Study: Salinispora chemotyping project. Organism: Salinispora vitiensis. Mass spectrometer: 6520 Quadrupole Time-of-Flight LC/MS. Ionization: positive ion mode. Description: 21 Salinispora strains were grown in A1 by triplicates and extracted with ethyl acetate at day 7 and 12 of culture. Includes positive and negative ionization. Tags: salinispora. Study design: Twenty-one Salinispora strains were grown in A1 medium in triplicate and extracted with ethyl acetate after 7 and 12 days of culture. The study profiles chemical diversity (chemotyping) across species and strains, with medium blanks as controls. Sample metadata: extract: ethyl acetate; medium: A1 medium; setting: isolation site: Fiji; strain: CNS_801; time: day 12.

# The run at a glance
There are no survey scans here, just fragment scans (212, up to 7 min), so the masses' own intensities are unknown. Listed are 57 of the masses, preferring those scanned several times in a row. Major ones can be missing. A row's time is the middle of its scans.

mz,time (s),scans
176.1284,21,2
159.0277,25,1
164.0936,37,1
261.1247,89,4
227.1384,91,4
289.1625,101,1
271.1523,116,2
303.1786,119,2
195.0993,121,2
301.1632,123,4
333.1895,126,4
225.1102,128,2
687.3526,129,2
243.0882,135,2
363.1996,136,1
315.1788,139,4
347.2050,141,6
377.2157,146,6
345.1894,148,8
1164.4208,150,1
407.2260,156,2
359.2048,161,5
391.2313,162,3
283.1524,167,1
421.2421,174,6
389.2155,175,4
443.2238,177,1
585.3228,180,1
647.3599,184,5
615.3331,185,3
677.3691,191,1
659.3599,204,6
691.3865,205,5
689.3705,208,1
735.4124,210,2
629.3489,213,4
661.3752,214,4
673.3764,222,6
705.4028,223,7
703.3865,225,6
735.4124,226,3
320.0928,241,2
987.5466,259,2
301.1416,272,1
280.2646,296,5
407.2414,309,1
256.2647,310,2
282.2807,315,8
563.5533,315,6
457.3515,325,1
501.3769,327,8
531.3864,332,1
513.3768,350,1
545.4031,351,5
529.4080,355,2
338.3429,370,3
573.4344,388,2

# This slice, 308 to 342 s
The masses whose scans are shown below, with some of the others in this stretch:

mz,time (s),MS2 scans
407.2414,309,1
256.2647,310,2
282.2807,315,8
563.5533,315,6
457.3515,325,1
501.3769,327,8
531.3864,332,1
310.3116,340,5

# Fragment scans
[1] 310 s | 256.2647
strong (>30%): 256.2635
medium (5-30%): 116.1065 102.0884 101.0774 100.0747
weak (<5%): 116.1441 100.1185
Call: Ion formula probably C16H34NO+.
Chance of each structure for C16H33NO [M+H]+: N,N-dimethyltetradecanamide, CCCCCCCCCCCCCC(=O)N(C)C, p=0.20; Palmitamide, CCCCCCCCCCCCCCCC(N)=O, p=0.05; not listed, p=0.75
Peak formulas, by exact mass: 256.2635 precursor; 116.1441 C7H18N+; 116.1065 C6H14NO+; 100.0747 C5H10NO+

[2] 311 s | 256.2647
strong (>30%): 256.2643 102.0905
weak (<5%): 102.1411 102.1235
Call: Likely formula C16H33NO ([M+H]+, ion C16H34NO+).
Chance of each structure for C16H33NO [M+H]+: N-(9-methyldecyl)pentanamide, CCCCC(=O)NCCCCCCCCC(C)C, p=0.14; N-undecylpentanamide, CCCCCCCCCCCNC(=O)CCCC, p=0.04; Palmitamide, CCCCCCCCCCCCCCCC(N)=O, p=0.03; not listed, p=0.79
Peak formulas, by exact mass: 256.2643 precursor; 102.0905 C5H12NO+

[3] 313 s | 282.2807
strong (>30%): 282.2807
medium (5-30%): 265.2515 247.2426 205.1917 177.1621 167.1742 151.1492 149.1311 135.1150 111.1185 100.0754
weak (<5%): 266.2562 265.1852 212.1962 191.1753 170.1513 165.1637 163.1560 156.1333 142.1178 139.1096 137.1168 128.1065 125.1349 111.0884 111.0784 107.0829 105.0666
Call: Likely formula C18H35NO ([M+H]+, ion C18H36NO+).

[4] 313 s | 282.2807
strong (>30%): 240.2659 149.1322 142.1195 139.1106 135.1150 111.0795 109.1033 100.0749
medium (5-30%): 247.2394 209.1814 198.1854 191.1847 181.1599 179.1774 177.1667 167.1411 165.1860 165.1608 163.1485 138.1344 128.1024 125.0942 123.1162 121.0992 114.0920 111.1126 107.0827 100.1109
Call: The ion is C18H36NO+. This scan alone may not settle the call. Some main peaks are unassigned, so the spectrum may be mixed.

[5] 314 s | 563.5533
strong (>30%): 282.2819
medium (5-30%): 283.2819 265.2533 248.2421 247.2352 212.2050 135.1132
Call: Appears at about the same time as scan 3, and together they fit one molecule, C18H35NO, as [M+H]+ there and [2M+H]+ here. So this ion is probably C36H71N2O2+.

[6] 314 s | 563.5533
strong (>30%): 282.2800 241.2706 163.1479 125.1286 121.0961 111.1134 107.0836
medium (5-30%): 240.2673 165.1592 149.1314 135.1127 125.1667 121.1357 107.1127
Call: Elutes with scan 3, and together they fit one molecule, C18H35NO, as [M+H]+ there and [2M+H]+ here. So this ion is probably C36H71N2O2+.
Peak formulas, by exact mass: 282.2800 C18H36NO+; 240.2673 C16H34N+; 163.1479 C12H19+; 149.1314 C11H17+; 135.1127 C5H15N2O2+; 121.0961 C4H13N2O2+

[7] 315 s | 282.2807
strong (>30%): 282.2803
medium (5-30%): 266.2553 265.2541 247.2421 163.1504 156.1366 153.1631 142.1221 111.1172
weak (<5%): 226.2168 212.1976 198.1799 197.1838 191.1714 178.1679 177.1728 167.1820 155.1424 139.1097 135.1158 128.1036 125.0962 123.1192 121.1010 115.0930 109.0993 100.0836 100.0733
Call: Likely formula C18H35NO ([M+H]+, ion C18H36NO+).
Peak formulas, by exact mass: 282.2803 precursor; 265.2541 C18H33O+ loss of NH3; 247.2421 C18H31+ loss of H2O + NH3; 226.2168 C14H28NO+ loss of C4H8; 155.1424 C10H19O+; 153.1631 C11H21+; 142.1221 C8H16NO+; 135.1158 C10H15+; 125.0962 C8H13O+; 121.1010 C9H13+; 111.1172 C8H15+

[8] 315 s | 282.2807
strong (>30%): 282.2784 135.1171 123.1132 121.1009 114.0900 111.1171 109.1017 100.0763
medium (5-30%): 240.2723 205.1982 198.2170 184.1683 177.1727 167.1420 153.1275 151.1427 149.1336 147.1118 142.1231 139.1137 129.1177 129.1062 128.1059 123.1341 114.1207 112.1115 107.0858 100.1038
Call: Likely formula C18H35NO ([M+H]+, ion C18H36NO+).
Peak formulas, by exact mass: 282.2784 precursor; 184.1683 C11H22NO+ loss of C7H14; 167.1420 C11H19O+; 153.1275 C10H17O+; 142.1231 C8H16NO+; 135.1171 C10H15+; 128.1059 C7H14NO+; 121.1009 C9H13+; 114.0900 C6H12NO+; 112.1115 C7H14N+; 111.1171 C8H15+; 109.1017 C8H13+; 107.0858 C8H11+; 100.0763 C5H10NO+

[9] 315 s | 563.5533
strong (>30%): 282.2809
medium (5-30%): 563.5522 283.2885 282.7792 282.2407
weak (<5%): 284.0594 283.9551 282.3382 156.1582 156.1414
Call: Appears at about the same time as scan 3, and together they fit one molecule, C18H35NO, as [M+H]+ there and [2M+H]+ here. So this ion is probably C36H71N2O2+.

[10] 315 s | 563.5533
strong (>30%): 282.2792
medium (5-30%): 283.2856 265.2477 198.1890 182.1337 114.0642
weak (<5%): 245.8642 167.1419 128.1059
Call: Elutes with scan 3, and the two masses fit one molecule, C18H35NO, as [M+H]+ there and [2M+H]+ here. So this ion is probably C36H71N2O2+.
Peak formulas, by exact mass: 282.2792 C18H36NO+; 128.1059 C7H14NO+

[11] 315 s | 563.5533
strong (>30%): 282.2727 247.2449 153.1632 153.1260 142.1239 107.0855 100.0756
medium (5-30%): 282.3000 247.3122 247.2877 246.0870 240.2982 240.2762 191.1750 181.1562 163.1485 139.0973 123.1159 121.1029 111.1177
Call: Comes out with scan 3, and the two masses fit one molecule, C18H35NO, as [M+H]+ there and [2M+H]+ here. So this ion is probably C36H71N2O2+.
Peak formulas, by exact mass: 191.1750 C9H23N2O2+; 163.1485 C12H19+; 153.1632 C11H21+; 153.1260 C10H17O+; 123.1159 C9H15+; 111.1177 C8H15+; 107.0855 C8H11+; 100.0756 C5H10NO+

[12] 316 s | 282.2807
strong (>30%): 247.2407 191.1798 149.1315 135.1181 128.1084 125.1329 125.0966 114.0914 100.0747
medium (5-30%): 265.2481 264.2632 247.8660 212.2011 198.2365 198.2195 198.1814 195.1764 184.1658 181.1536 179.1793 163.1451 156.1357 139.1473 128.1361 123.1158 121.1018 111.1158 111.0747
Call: The ion is C18H36NO+.

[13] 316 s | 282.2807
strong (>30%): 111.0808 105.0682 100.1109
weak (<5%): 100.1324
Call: Likely formula C18H35NO ([M+H]+, ion C18H36NO+).
Peak formulas, by exact mass: 111.0808 C7H11O+; 100.1109 C6H14N+

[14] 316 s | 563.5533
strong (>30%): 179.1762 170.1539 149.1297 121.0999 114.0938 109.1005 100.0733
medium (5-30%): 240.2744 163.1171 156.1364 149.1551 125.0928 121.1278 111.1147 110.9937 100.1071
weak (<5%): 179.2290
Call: Elutes with scan 3, and together they fit one molecule, C18H35NO, as [M+H]+ there and [2M+H]+ here. That would make the ion C36H71N2O2+.

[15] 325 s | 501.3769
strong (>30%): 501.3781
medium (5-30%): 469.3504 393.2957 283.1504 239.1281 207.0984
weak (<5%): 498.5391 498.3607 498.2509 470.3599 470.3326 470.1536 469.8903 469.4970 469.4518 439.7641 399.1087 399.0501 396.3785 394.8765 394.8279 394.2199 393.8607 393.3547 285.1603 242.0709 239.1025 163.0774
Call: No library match. Formula: undetermined. Precursor loses CH5N to 470.3326, CH4O to 469.3504.

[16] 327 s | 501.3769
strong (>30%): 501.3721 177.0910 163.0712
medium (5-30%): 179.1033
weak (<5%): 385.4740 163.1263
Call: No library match. Tentative formulas, best first: C27H53N2O4S+ 0.19.

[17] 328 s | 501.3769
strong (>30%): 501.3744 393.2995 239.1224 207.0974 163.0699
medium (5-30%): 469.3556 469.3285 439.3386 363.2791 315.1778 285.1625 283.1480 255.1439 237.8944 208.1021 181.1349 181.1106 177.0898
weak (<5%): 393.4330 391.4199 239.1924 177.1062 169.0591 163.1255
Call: Ion formula probably C24H49N6O5+.
Peak formulas, by exact mass: 501.3744 precursor; 469.3285 C23H43N5O5+•; 439.3386 C22H43N6O3+ loss of C2H6O2; 393.2995 C22H39N3O3+•; 315.1778 C12H23N6O4+; 255.1439 C11H19N4O3+; 181.1106 C10H15NO2+•; 177.0898 C11H13O2+

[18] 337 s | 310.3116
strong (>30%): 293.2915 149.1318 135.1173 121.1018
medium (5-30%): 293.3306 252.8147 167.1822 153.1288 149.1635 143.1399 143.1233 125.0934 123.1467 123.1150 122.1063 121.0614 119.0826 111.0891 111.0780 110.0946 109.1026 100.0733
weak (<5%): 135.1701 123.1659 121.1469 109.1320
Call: Ion formula probably C20H40NO+.

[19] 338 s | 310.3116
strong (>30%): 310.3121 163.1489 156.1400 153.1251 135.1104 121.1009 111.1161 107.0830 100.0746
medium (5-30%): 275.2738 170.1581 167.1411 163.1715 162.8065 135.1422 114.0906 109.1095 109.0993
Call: Ion formula probably C20H40NO+. Some main peaks are unassigned, so the spectrum may be mixed.

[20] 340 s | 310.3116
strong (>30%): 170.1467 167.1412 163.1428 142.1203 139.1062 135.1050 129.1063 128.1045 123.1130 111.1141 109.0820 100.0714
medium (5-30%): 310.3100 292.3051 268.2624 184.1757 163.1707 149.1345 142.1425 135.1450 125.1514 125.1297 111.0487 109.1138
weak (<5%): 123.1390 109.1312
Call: Likely formula C20H39NO ([M+H]+, ion C20H40NO+). Some main peaks are unassigned, so the spectrum may be mixed.

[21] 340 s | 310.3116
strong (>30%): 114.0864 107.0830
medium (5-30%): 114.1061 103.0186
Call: Ion formula probably C20H40NO+. Some main peaks are unassigned, so the spectrum may be mixed.

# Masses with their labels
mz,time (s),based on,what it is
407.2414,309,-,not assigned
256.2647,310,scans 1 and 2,probably C16H33NO [M+H]+
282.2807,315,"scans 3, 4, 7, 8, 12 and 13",probably C18H35NO [M+H]+
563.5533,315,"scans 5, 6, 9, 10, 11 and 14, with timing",probably [2M+H]+ of the molecule that gives 282.2807 (C18H35NO)
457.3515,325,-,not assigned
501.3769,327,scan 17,tentatively C24H49N6O5+
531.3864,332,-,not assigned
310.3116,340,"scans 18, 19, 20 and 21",probably C20H39NO [M+H]+ (the spectrum may be mixed)

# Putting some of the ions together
- At 315 s, 2 masses probably come from one molecule, C18H35NO: 282.2807 [M+H]+ and 563.5533 [2M+H]+.